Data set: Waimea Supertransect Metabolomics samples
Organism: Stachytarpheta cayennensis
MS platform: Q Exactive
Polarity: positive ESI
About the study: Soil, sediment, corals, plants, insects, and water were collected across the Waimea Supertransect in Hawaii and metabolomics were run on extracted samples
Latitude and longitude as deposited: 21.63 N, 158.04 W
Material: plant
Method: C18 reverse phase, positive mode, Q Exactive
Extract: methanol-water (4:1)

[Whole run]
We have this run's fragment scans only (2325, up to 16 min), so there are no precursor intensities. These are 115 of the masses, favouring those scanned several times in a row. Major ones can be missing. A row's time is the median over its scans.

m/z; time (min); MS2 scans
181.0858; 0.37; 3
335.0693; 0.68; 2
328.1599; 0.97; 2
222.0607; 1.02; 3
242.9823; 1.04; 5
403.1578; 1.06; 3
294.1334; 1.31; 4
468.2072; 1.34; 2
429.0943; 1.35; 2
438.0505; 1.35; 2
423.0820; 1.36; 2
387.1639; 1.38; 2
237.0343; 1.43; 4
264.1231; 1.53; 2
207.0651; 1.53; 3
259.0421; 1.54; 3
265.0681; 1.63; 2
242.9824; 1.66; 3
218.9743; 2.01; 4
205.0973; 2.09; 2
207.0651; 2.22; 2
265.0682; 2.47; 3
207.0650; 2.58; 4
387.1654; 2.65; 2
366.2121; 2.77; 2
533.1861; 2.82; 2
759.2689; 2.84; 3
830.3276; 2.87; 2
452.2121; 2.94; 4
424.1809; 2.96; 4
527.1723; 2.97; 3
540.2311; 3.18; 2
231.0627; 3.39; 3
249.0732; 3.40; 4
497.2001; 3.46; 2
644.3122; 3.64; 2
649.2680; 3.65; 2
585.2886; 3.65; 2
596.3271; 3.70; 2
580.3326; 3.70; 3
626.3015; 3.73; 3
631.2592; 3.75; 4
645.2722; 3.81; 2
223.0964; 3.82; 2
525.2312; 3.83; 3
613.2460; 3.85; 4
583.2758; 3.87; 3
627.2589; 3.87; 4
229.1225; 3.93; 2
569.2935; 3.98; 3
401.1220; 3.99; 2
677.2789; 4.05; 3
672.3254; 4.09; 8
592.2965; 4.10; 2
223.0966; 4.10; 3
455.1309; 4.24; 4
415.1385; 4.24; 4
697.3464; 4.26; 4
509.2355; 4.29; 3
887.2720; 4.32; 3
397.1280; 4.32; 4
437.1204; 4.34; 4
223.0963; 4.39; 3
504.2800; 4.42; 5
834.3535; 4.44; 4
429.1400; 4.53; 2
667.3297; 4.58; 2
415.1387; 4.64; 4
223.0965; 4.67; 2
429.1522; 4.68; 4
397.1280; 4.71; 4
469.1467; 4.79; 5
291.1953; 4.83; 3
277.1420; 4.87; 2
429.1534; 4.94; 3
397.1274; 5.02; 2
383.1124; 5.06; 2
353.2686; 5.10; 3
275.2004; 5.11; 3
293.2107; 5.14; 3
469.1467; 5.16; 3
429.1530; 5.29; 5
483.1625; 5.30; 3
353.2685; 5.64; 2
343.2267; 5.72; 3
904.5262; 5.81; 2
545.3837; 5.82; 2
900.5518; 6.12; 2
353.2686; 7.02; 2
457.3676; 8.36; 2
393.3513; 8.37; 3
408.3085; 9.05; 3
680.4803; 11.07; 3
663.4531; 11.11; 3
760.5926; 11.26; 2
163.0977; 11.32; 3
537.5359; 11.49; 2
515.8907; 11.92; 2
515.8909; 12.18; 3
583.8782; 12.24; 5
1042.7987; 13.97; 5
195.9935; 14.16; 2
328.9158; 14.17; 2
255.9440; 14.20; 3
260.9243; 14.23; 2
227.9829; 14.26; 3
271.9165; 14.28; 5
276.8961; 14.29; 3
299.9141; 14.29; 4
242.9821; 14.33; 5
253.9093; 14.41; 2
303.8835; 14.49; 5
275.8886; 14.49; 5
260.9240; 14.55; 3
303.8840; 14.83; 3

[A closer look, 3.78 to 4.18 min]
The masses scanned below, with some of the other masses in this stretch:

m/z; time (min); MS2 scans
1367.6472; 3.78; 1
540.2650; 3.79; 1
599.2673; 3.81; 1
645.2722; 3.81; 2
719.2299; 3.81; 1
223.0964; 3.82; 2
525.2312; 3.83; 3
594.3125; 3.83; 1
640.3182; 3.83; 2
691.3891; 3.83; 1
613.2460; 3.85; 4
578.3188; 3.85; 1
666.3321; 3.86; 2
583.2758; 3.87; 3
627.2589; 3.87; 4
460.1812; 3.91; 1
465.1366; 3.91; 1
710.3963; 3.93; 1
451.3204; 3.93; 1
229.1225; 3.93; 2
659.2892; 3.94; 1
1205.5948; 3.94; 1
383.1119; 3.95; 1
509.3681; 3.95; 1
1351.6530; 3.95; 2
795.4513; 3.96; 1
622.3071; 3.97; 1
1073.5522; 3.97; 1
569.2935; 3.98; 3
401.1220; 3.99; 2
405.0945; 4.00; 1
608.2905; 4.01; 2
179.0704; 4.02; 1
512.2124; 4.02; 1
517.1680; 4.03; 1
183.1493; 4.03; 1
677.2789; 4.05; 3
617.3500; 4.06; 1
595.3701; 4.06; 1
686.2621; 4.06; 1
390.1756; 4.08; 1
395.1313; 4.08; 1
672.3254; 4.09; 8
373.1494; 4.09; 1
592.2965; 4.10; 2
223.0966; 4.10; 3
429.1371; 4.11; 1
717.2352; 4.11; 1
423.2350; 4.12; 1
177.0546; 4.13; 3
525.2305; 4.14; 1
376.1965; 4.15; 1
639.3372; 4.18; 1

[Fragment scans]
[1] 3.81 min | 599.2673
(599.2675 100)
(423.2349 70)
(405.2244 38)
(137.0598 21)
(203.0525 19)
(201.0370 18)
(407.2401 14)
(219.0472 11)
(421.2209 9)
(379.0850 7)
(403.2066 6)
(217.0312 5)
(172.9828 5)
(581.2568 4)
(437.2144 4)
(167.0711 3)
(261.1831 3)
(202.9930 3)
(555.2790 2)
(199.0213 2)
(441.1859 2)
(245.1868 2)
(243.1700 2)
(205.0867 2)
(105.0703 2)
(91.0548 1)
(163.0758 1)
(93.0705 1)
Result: Ion C27H44NaO13+, likely [M+Na]+ of C27H44O13; structure open.
Peaks: 599.2675 C27H44NaO13+ (precursor) | 581.2568 C27H42NaO12+ | 437.2144 C21H34NaO8+ | 423.2349 C21H36NaO7+ | 421.2209 C21H34NaO7+ | 407.2401 C21H36NaO6+ | 405.2244 C21H34NaO6+ | 379.0850 C12H20NaO12+ | 261.1831 C15H26NaO2+ | 219.0472 C6H12NaO7+ | 217.0312 C6H10NaO7+ | 203.0525 C6H12NaO6+ | 201.0370 C6H10NaO6+ | 167.0711 C9H11O3+ | 137.0598 C8H9O2+

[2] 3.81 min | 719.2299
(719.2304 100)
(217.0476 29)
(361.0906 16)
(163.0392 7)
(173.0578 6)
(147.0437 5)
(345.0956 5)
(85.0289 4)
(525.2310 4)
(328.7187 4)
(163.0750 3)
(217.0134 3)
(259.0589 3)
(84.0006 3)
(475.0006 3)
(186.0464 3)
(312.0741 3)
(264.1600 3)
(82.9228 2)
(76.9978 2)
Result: Best ion formula, uncertain: C36H40NaO14+.
Peaks: 719.2304 C36H40NaO14+ (precursor) | 361.0906 C16H18NaO8+ | 345.0956 C16H18NaO7+ | 217.0476 C10H10NaO4+ | 173.0578 C9H10NaO2+ | 163.0750 C10H11O2+ | 163.0392 C9H7O3+ | 147.0437 C9H7O2+ | 85.0289 C4H5O2+

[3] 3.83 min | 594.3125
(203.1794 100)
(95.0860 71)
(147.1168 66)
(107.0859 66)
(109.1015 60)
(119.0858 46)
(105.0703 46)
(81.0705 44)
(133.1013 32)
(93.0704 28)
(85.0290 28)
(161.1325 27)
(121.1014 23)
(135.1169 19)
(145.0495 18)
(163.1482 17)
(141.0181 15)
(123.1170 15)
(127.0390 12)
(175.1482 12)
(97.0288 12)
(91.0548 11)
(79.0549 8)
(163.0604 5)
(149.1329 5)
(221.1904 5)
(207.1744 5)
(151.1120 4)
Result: Comes out with scan 1, and the two masses fit one molecule, C27H44O13, as [M+Na]+ there and [M+NH4]+ here. The ion is then C27H48NO13+.
Peaks: 221.1904 C15H25O+ | 207.1744 C14H23O+ | 203.1794 C15H23+ | 175.1482 C13H19+ | 163.1482 C12H19+ | 163.0604 C6H11O5+ | 161.1325 C12H17+ | 151.1120 C10H15O+ | 149.1329 C11H17+ | 147.1168 C11H15+ | 145.0495 C6H9O4+ | 141.0181 C6H5O4+ | 135.1169 C10H15+ | 133.1013 C10H13+ | 127.0390 C6H7O3+ | 123.1170 C9H15+ | 121.1014 C9H13+ | 119.0858 C9H11+ | 109.1015 C8H13+ | 107.0859 C8H11+ | 105.0703 C8H9+ | 97.0288 C5H5O2+ | 95.0860 C7H11+ | 93.0704 C7H9+ | 91.0548 C7H7+ | 85.0290 C4H5O2+ | 81.0705 C6H9+ | 79.0549 C6H7+

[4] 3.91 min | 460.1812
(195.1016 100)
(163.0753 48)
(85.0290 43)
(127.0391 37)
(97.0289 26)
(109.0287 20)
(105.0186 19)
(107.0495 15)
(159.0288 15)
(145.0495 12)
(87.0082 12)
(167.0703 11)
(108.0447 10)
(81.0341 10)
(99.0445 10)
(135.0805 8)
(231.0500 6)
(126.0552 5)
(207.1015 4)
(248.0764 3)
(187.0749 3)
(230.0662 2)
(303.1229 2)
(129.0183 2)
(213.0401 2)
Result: Ion C20H30NO11+, likely [M+NH4]+ of C20H26O11; structure open.
Peaks: 231.0500 C9H11O7+ | 195.1016 C11H15O3+ | 167.0703 C9H11O3+ | 163.0753 C10H11O2+ | 159.0288 C6H7O5+ | 145.0495 C6H9O4+ | 135.0805 C9H11O+ | 127.0391 C6H7O3+ | 109.0287 C6H5O2+ | 107.0495 C7H7O+ | 105.0186 C3H5O4+ | 99.0445 C5H7O2+ | 97.0289 C5H5O2+ | 87.0082 C3H3O3+ | 85.0290 C4H5O2+ | 81.0341 C5H5O+
Possible structures for C20H26O11 [M+NH4]+ (probability): C=CCc1cc(OC)c(OC2OC(COC(=O)CC(=O)O)C(O)C(O)C2O)c(OC)c1 (in silico): 0.11 | other: 0.89

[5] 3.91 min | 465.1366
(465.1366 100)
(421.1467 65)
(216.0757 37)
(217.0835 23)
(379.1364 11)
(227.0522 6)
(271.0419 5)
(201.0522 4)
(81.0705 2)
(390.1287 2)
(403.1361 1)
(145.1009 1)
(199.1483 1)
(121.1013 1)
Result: Elutes with scan 4, and the two masses fit one molecule, C20H26O11, as [M+NH4]+ there and [M+Na]+ here. So this ion is probably C20H26NaO11+.
Peaks: 465.1366 C20H26NaO11+ (precursor) | 421.1467 C19H26NaO9+ | 379.1364 C17H24NaO8+ | 271.0419 C9H12NaO8+ | 227.0522 C8H12NaO6+ | 217.0835 C11H14NaO3+ | 216.0757 C11H13NaO3+• | 201.0522 C10H10NaO3+
Possible structures for C20H26O11 [M+Na]+ (probability): CC=Cc1cc(OC)c(OC2OC(COC(=O)CC(=O)O)C(O)C(O)C2O)c(OC)c1 (in silico): 0.18 | other: 0.82

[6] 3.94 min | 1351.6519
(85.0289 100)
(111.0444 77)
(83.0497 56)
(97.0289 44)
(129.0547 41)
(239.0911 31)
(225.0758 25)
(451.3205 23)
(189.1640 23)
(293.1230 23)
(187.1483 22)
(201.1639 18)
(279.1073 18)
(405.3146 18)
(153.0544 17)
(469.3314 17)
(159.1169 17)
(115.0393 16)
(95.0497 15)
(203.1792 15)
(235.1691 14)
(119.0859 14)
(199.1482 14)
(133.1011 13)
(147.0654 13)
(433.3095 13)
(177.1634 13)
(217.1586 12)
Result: Composition C64H103O30+; not identified further.
Peaks: 469.3314 C30H45O4+ | 451.3205 C30H43O3+ | 433.3095 C30H41O2+ | 405.3146 C29H41O+ | 293.1230 C12H21O8+ | 279.1073 C11H19O8+ | 239.0911 C12H15O5+ | 235.1691 C15H23O2+ | 225.0758 C11H13O5+ | 217.1586 C15H21O+ | 203.1792 C15H23+ | 201.1639 C15H21+ | 199.1482 C15H19+ | 189.1640 C14H21+ | 187.1483 C14H19+ | 177.1634 C13H21+ | 159.1169 C12H15+ | 153.0544 C8H9O3+ | 147.0654 C6H11O4+ | 133.1011 C10H13+ | 129.0547 C6H9O3+ | 119.0859 C9H11+ | 115.0393 C5H7O3+ | 111.0444 C6H7O2+ | 97.0289 C5H5O2+ | 95.0497 C6H7O+ | 85.0289 C4H5O2+ | 83.0497 C5H7O+

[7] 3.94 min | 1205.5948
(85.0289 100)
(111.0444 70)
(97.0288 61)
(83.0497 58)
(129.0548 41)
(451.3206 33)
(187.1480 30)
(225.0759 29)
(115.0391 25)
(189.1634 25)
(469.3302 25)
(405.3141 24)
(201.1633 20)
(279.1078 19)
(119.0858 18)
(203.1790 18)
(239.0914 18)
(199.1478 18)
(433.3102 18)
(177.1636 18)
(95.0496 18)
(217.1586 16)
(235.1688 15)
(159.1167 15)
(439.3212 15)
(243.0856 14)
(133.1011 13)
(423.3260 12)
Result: Composition C58H93O26+; not identified further.
Peaks: 469.3302 C30H45O4+ | 451.3206 C30H43O3+ | 439.3212 C29H43O3+ | 433.3102 C30H41O2+ | 423.3260 C29H43O2+ | 279.1078 C11H19O8+ | 243.0856 C11H15O6+ | 239.0914 C12H15O5+ | 235.1688 C15H23O2+ | 225.0759 C11H13O5+ | 217.1586 C15H21O+ | 203.1790 C15H23+ | 201.1633 C15H21+ | 199.1478 C15H19+ | 189.1634 C14H21+ | 187.1480 C14H19+ | 177.1636 C13H21+ | 159.1167 C12H15+ | 133.1011 C10H13+ | 129.0548 C6H9O3+ | 119.0858 C9H11+ | 115.0391 C5H7O3+ | 111.0444 C6H7O2+ | 97.0288 C5H5O2+ | 95.0496 C6H7O+ | 85.0289 C4H5O2+ | 83.0497 C5H7O+

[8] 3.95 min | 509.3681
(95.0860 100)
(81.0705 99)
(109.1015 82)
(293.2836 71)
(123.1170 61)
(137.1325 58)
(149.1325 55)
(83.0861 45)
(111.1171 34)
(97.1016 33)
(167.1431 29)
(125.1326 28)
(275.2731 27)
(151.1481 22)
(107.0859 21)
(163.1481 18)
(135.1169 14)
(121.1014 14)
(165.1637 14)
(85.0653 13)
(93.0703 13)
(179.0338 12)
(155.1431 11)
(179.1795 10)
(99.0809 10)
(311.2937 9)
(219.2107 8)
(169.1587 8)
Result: Best ion formula, uncertain: C26H53O9+.
Peaks: 275.2731 C20H35+ | 219.2107 C16H27+ | 179.1795 C13H23+ | 179.0338 C9H7O4+ | 169.1587 C11H21O+ | 167.1431 C11H19O+ | 165.1637 C12H21+ | 163.1481 C12H19+ | 155.1431 C10H19O+ | 151.1481 C11H19+ | 149.1325 C11H17+ | 137.1325 C10H17+ | 135.1169 C10H15+ | 125.1326 C9H17+ | 123.1170 C9H15+ | 121.1014 C9H13+ | 111.1171 C8H15+ | 109.1015 C8H13+ | 107.0859 C8H11+ | 99.0809 C6H11O+ | 97.1016 C7H13+ | 95.0860 C7H11+ | 93.0703 C7H9+ | 85.0653 C5H9O+ | 83.0861 C6H11+ | 81.0705 C6H9+

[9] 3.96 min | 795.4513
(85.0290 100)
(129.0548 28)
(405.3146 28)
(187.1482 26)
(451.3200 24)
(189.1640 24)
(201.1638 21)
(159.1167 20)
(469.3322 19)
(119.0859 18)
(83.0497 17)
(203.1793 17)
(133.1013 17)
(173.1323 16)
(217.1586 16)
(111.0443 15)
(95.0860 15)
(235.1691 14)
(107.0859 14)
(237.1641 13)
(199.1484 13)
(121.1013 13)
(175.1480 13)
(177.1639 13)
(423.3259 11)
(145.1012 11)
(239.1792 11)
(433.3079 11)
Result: Ion C42H67O14+, likely [M+H]+ of C42H66O14; structure open.
Peaks: 469.3322 C30H45O4+ | 451.3200 C30H43O3+ | 423.3259 C29H43O2+ | 405.3146 C29H41O+ | 239.1792 C18H23+ | 237.1641 C18H21+ | 235.1691 C15H23O2+ | 217.1586 C15H21O+ | 203.1793 C15H23+ | 201.1638 C15H21+ | 199.1484 C15H19+ | 189.1640 C14H21+ | 187.1482 C14H19+ | 177.1639 C13H21+ | 175.1480 C13H19+ | 173.1323 C13H17+ | 159.1167 C12H15+ | 145.1012 C11H13+ | 133.1013 C10H13+ | 129.0548 C6H9O3+ | 121.1013 C9H13+ | 119.0859 C9H11+ | 111.0443 C6H7O2+ | 107.0859 C8H11+ | 95.0860 C7H11+ | 85.0290 C4H5O2+ | 83.0497 C5H7O+

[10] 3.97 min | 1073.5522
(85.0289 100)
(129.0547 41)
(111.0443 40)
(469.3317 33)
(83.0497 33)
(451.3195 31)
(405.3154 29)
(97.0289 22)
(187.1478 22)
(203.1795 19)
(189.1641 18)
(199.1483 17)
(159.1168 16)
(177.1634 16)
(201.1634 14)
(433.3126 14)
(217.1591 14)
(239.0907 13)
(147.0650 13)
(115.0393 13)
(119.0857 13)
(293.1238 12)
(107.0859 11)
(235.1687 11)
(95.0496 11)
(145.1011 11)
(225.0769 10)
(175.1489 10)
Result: Composition C53H85O22+; not identified further.
Peaks: 469.3317 C30H45O4+ | 405.3154 C29H41O+ | 293.1238 C12H21O8+ | 239.0907 C12H15O5+ | 235.1687 C15H23O2+ | 225.0769 C11H13O5+ | 217.1591 C15H21O+ | 203.1795 C15H23+ | 201.1634 C15H21+ | 199.1483 C15H19+ | 189.1641 C14H21+ | 187.1478 C14H19+ | 177.1634 C13H21+ | 175.1489 C13H19+ | 159.1168 C12H15+ | 147.0650 C6H11O4+ | 145.1011 C11H13+ | 129.0547 C6H9O3+ | 119.0857 C9H11+ | 115.0393 C5H7O3+ | 111.0443 C6H7O2+ | 107.0859 C8H11+ | 97.0289 C5H5O2+ | 95.0496 C6H7O+ | 85.0289 C4H5O2+ | 83.0497 C5H7O+

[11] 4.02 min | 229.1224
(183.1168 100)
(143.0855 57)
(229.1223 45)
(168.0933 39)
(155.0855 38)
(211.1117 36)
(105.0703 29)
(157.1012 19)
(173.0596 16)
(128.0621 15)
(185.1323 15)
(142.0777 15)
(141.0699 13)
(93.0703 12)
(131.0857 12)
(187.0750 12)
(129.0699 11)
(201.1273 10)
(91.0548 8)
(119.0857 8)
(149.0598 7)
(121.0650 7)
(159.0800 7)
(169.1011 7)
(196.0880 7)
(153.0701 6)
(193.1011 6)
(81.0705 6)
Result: Level 3: related to the [M+H]+ ion of Dehydrocostus lactone, C=C1C(=O)OC2C1CCC(=C)C1CCC(=C)C12, with -H2 (-2.0157 Da). (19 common, 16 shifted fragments) So [M+H]+ of C15H16O2. Reads as two fewer hydrogens (one more ring or double bond). The scaffold is a hypothesis.
Peaks: 229.1223 C15H17O2+ (precursor) | 211.1117 C15H15O+ | 201.1273 C14H17O+ | 193.1011 C15H13+ | 187.0750 C12H11O2+ | 185.1323 C14H17+ | 183.1168 C14H15+ | 173.0596 C11H9O2+ | 169.1011 C13H13+ | 168.0933 C13H12+• | 157.1012 C12H13+ | 155.0855 C12H11+ | 153.0701 C12H9+ | 149.0598 C9H9O2+ | 143.0855 C11H11+ | 142.0777 C11H10+• | 141.0699 C11H9+ | 131.0857 C10H11+ | 129.0699 C10H9+ | 128.0621 C10H8+• | 121.0650 C8H9O+ | 119.0857 C9H11+ | 105.0703 C8H9+ | 93.0703 C7H9+ | 91.0548 C7H7+ | 81.0705 C6H9+

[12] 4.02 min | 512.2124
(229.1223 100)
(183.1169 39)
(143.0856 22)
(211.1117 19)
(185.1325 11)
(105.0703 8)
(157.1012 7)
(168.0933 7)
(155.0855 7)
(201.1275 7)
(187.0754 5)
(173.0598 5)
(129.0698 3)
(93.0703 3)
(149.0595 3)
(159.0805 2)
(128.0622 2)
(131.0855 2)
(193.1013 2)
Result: Ion C24H34NO11+, likely [M+NH4]+ of C24H30O11; structure open.
Peaks: 229.1223 C15H17O2+ | 211.1117 C15H15O+ | 201.1275 C14H17O+ | 187.0754 C12H11O2+ | 185.1325 C14H17+ | 183.1169 C14H15+ | 173.0598 C11H9O2+ | 157.1012 C12H13+ | 155.0855 C12H11+ | 143.0856 C11H11+ | 105.0703 C8H9+

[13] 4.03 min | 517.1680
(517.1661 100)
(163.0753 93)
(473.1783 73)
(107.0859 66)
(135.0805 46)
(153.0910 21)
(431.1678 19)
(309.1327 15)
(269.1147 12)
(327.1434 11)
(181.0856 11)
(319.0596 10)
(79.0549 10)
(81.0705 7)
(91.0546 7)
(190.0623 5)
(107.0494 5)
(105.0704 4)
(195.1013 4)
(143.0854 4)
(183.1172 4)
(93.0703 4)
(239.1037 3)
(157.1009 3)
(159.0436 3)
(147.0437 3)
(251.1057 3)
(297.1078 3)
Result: Elutes with scan 12, and the two masses fit one molecule, C24H30O11, as [M+NH4]+ there and [M+Na]+ here. So this ion is probably C24H30NaO11+.
Peaks: 517.1661 C24H30NaO11+ (precursor) | 473.1783 C23H30NaO9+ | 431.1678 C21H28NaO8+ | 327.1434 C16H23O7+ | 309.1327 C16H21O6+ | 269.1147 C15H18NaO3+ | 195.1013 C11H15O3+ | 183.1172 C14H15+ | 181.0856 C10H13O3+ | 163.0753 C10H11O2+ | 153.0910 C9H13O2+ | 143.0854 C11H11+ | 135.0805 C9H11O+ | 107.0859 C8H11+ | 107.0494 C7H7O+ | 105.0704 C8H9+ | 93.0703 C7H9+ | 91.0546 C7H7+ | 81.0705 C6H9+ | 79.0549 C6H7+

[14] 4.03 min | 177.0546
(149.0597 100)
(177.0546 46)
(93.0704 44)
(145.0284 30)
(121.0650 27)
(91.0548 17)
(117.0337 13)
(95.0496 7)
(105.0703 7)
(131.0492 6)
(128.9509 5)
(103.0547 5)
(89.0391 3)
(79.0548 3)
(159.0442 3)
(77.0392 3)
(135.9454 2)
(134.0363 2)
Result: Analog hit: Caffeic acid | O=C(O)C=Cc1ccc(O)c(O)c1 | [M+H-H2O]+ | delta +14.0157 | +CH2. 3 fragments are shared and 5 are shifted. That gives C10H9O3+. The link is tentative.
Peaks: 177.0546 C10H9O3+ (precursor) | 159.0442 C10H7O2+ | 149.0597 C9H9O2+ | 145.0284 C9H5O2+ | 131.0492 C9H7O+ | 121.0650 C8H9O+ | 117.0337 C8H5O+ | 103.0547 C8H7+ | 95.0496 C6H7O+ | 93.0704 C7H9+ | 89.0391 C7H5+ | 79.0548 C6H7+ | 77.0392 C6H5+

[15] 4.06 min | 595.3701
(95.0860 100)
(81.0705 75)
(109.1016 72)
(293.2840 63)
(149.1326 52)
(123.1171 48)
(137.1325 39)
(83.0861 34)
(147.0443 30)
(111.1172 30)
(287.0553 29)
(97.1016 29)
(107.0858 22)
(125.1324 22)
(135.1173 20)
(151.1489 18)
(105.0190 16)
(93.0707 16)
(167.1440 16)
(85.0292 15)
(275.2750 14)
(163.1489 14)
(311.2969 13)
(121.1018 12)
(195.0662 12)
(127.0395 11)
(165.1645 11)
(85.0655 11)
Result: Best ion formula, uncertain: C29H55O12+.
Peaks: 293.2840 C20H37O+ | 195.0662 C10H11O4+ | 167.1440 C11H19O+ | 165.1645 C12H21+ | 163.1489 C12H19+ | 151.1489 C11H19+ | 149.1326 C11H17+ | 147.0443 C9H7O2+ | 137.1325 C10H17+ | 135.1173 C10H15+ | 127.0395 C6H7O3+ | 125.1324 C9H17+ | 123.1171 C9H15+ | 121.1018 C9H13+ | 111.1172 C8H15+ | 109.1016 C8H13+ | 107.0858 C8H11+ | 105.0190 C3H5O4+ | 97.1016 C7H13+ | 95.0860 C7H11+ | 93.0707 C7H9+ | 85.0655 C5H9O+ | 85.0292 C4H5O2+ | 83.0861 C6H11+ | 81.0705 C6H9+

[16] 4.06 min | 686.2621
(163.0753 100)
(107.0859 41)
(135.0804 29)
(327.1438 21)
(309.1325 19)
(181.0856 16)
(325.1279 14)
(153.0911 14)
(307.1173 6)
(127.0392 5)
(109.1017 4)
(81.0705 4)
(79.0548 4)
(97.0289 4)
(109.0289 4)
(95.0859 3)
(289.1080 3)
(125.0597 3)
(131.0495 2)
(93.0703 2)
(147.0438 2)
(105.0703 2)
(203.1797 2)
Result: Ion C31H44NO16+, likely [M+NH4]+ of C31H40O16; structure open.
Peaks: 327.1438 C16H23O7+ | 325.1279 C16H21O7+ | 307.1173 C16H19O6+ | 181.0856 C10H13O3+ | 163.0753 C10H11O2+ | 153.0911 C9H13O2+ | 135.0804 C9H11O+ | 127.0392 C6H7O3+ | 109.1017 C8H13+ | 107.0859 C8H11+ | 81.0705 C6H9+

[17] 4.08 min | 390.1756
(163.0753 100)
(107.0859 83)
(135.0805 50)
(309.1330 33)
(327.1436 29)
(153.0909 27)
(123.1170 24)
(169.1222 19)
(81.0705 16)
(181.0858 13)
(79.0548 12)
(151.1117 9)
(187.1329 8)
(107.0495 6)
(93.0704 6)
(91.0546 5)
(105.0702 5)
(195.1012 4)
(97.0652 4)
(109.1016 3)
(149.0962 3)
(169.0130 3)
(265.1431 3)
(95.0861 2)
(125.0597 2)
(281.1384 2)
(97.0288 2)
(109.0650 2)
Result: Composition C17H28NO9+; not identified further.
Peaks: 327.1436 C16H23O7+ | 309.1330 C16H21O6+ | 187.1329 C10H19O3+ | 181.0858 C10H13O3+ | 169.1222 C10H17O2+ | 163.0753 C10H11O2+ | 153.0909 C9H13O2+ | 151.1117 C10H15O+ | 135.0805 C9H11O+ | 123.1170 C9H15+ | 107.0859 C8H11+ | 107.0495 C7H7O+ | 105.0702 C8H9+ | 93.0704 C7H9+ | 91.0546 C7H7+ | 81.0705 C6H9+ | 79.0548 C6H7+

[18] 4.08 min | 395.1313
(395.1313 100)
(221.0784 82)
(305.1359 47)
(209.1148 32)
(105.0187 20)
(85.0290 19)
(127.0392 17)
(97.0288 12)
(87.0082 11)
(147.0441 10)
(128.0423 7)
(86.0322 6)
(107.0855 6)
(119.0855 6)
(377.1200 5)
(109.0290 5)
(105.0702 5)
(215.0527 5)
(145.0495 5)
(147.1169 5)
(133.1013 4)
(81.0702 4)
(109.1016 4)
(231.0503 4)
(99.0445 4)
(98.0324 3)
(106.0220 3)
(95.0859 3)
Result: Ion C17H24NaO9+, likely [M+Na]+ of C17H24O9; structure open.
Peaks: 395.1313 C17H24NaO9+ (precursor) | 377.1200 C17H22NaO8+ | 305.1359 C15H22NaO5+ | 231.0503 C9H11O7+ | 221.0784 C10H14NaO4+ | 215.0527 C7H12NaO6+ | 209.1148 C10H18NaO3+ | 147.1169 C11H15+ | 147.0441 C9H7O2+ | 145.0495 C6H9O4+ | 133.1013 C10H13+ | 127.0392 C6H7O3+ | 119.0855 C9H11+ | 109.1016 C8H13+ | 109.0290 C6H5O2+ | 107.0855 C8H11+ | 105.0702 C8H9+ | 105.0187 C3H5O4+ | 99.0445 C5H7O2+ | 97.0288 C5H5O2+ | 87.0082 C3H3O3+ | 85.0290 C4H5O2+ | 81.0702 C6H9+

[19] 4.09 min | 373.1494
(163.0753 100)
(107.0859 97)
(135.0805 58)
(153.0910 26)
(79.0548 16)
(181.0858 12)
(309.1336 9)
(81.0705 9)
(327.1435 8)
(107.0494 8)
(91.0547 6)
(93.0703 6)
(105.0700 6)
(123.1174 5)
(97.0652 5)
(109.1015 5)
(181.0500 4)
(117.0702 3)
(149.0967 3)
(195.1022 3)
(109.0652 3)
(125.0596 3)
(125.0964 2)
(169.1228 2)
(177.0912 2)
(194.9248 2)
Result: Appears at about the same time as scan 18, and the two masses fit one molecule, C17H24O9, as [M+Na]+ there and [M+H]+ here. That would make the ion C17H25O9+.
Peaks: 327.1435 C16H23O7+ | 309.1336 C16H21O6+ | 181.0858 C10H13O3+ | 181.0500 C9H9O4+ | 163.0753 C10H11O2+ | 153.0910 C9H13O2+ | 135.0805 C9H11O+ | 123.1174 C9H15+ | 109.1015 C8H13+ | 107.0859 C8H11+ | 107.0494 C7H7O+ | 105.0700 C8H9+ | 97.0652 C6H9O+ | 93.0703 C7H9+ | 91.0547 C7H7+ | 81.0705 C6H9+ | 79.0548 C6H7+

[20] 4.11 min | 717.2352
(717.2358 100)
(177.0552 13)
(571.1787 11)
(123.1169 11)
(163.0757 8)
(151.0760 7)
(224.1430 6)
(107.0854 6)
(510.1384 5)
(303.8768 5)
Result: Best ion formula, uncertain: C33H42NaO16+. This scan alone may not settle the call.
Peaks: 717.2358 C33H42NaO16+ (precursor) | 571.1787 C27H32NaO12+ | 510.1384 C23H26O13+• | 177.0552 C10H9O3+ | 163.0757 C10H11O2+ | 151.0760 C9H11O2+ | 123.1169 C9H15+ | 107.0854 C8H11+

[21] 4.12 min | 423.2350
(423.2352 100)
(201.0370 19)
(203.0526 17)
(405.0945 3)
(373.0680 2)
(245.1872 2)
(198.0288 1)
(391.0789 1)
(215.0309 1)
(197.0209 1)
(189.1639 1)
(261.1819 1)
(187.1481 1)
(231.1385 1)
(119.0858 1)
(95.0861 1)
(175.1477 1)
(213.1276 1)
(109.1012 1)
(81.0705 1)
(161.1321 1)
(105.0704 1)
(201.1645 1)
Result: Ion C21H36NaO7+, likely [M+Na]+ of C21H36O7; structure open.
Peaks: 423.2352 C21H36NaO7+ (precursor) | 261.1819 C15H26NaO2+ | 245.1872 C15H26NaO+ | 231.1385 C15H19O2+ | 203.0526 C6H12NaO6+ | 201.0370 C6H10NaO6+ | 189.1639 C14H21+ | 187.1481 C14H19+ | 119.0858 C9H11+

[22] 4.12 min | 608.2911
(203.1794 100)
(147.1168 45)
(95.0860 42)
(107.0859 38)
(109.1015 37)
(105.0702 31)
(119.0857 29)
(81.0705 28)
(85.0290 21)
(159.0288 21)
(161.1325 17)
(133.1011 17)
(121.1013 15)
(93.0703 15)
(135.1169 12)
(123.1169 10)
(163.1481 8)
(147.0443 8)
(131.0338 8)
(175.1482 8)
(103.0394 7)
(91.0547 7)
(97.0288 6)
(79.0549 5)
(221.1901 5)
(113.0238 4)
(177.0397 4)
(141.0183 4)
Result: Ion C27H46NO14+, likely [M+NH4]+ of C27H42O14; structure open.
Peaks: 221.1901 C15H25O+ | 203.1794 C15H23+ | 175.1482 C13H19+ | 163.1481 C12H19+ | 161.1325 C12H17+ | 159.0288 C6H7O5+ | 147.1168 C11H15+ | 147.0443 C9H7O2+ | 135.1169 C10H15+ | 133.1011 C10H13+ | 131.0338 C5H7O4+ | 123.1169 C9H15+ | 121.1013 C9H13+ | 119.0857 C9H11+ | 113.0238 C5H5O3+ | 109.1015 C8H13+ | 107.0859 C8H11+ | 105.0702 C8H9+ | 103.0394 C4H7O3+ | 97.0288 C5H5O2+ | 95.0860 C7H11+ | 93.0703 C7H9+ | 91.0547 C7H7+ | 85.0290 C4H5O2+ | 81.0705 C6H9+ | 79.0549 C6H7+

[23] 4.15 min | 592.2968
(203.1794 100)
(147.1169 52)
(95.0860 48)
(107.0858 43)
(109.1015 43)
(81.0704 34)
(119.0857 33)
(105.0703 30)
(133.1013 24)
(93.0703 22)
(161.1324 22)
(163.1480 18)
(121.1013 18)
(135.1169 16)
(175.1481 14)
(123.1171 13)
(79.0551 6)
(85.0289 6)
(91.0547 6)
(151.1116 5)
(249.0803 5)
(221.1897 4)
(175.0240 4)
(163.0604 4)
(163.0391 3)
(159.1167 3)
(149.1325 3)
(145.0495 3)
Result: Ion C27H46NO13+, likely [M+NH4]+ of C27H42O13; structure open.
Peaks: 221.1897 C15H25O+ | 203.1794 C15H23+ | 175.1481 C13H19+ | 175.0240 C6H7O6+ | 163.1480 C12H19+ | 161.1324 C12H17+ | 151.1116 C10H15O+ | 147.1169 C11H15+ | 135.1169 C10H15+ | 133.1013 C10H13+ | 123.1171 C9H15+ | 121.1013 C9H13+ | 119.0857 C9H11+ | 109.1015 C8H13+ | 107.0858 C8H11+ | 105.0703 C8H9+ | 95.0860 C7H11+ | 93.0703 C7H9+ | 91.0547 C7H7+ | 85.0289 C4H5O2+ | 81.0704 C6H9+ | 79.0551 C6H7+

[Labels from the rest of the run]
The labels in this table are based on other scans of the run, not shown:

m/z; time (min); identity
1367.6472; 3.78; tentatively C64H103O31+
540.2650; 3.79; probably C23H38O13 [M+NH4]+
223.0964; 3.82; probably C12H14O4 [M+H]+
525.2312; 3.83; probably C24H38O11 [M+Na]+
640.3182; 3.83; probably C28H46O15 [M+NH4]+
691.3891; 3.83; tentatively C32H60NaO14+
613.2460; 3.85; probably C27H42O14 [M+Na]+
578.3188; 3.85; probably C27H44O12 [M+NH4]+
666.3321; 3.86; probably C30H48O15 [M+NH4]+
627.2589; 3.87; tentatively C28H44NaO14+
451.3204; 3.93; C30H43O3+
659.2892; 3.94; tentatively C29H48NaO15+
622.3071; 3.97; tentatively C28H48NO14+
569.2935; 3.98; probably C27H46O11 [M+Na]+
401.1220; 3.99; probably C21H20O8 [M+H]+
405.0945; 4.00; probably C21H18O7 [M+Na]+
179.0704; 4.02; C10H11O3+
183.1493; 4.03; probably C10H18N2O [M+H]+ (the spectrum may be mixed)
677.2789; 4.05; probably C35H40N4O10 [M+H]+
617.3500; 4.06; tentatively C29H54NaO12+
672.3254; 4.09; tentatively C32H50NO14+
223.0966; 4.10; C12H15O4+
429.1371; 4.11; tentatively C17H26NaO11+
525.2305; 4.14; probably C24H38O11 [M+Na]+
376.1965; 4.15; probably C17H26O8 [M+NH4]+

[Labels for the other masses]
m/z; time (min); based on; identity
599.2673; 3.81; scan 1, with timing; probably [M+Na]+ of the molecule that gives 594.3125 (C27H44O13)
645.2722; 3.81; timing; probably [M+Na]+ of the molecule that gives 640.3182 (C28H46O15)
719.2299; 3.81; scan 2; tentatively C36H40NaO14+
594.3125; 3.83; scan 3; probably C27H44O13 [M+NH4]+
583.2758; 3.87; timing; probably [M+Na]+ of the molecule that gives 578.3188 (C27H44O12)
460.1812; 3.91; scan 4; probably C20H26O11 [M+NH4]+
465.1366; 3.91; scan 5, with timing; probably [M+Na]+ of the molecule that gives 460.1812 (C20H26O11)
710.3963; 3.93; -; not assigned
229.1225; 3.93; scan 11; probably C15H16O2 [M+H]+
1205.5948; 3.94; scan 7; C58H93O26+
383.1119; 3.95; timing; probably [M+H-H2O]+ of the molecule that gives 401.1220 (C21H20O8)
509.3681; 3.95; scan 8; tentatively C26H53O9+
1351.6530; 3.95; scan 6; C64H103O30+
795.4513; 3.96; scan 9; probably C42H66O14 [M+H]+
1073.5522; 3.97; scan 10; C53H85O22+
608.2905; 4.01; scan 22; probably C27H42O14 [M+NH4]+
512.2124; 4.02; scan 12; probably C24H30O11 [M+NH4]+
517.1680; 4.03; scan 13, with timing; probably [M+Na]+ of the molecule that gives 512.2124 (C24H30O11)
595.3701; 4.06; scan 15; tentatively C29H55O12+
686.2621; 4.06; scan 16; probably C31H40O16 [M+NH4]+
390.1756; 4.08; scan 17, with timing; probably [M+NH4]+ of the molecule that gives 373.1494 (C17H24O9)
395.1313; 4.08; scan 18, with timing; probably [M+Na]+ of the molecule that gives 373.1494 (C17H24O9)
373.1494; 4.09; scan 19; probably C17H24O9 [M+H]+
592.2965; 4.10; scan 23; probably C27H42O13 [M+NH4]+
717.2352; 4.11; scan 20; tentatively C33H42NaO16+
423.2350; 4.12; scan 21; probably C21H36O7 [M+Na]+
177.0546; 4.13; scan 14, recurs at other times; C10H9O3+ (perhaps background, or a peak's tail)
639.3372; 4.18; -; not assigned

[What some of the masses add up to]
- At 3.83 min, 2 masses probably come from one molecule, C27H44O13: 594.3125 [M+NH4]+ and 599.2673 [M+Na]+.
- At 3.83 min, 2 masses probably come from one molecule, C28H46O15: 640.3182 [M+NH4]+ and 645.2722 [M+Na]+.
- At 3.85 min, 2 masses probably come from one molecule, C27H44O12: 578.3188 [M+NH4]+ and 583.2758 [M+Na]+.
- At 3.91 min, 2 masses probably come from one molecule, C20H26O11: 460.1812 [M+NH4]+ and 465.1366 [M+Na]+.
- At 3.99 min, 2 masses probably come from one molecule, C21H20O8: 401.1220 [M+H]+ and 383.1119 [M+H-H2O]+.
- At 4.02 min, 2 masses probably come from one molecule, C24H30O11: 512.2124 [M+NH4]+ and 517.1680 [M+Na]+.
- At 4.09 min, 3 masses probably come from one molecule, C17H24O9: 373.1494 [M+H]+, 395.1313 [M+Na]+ and 390.1756 [M+NH4]+.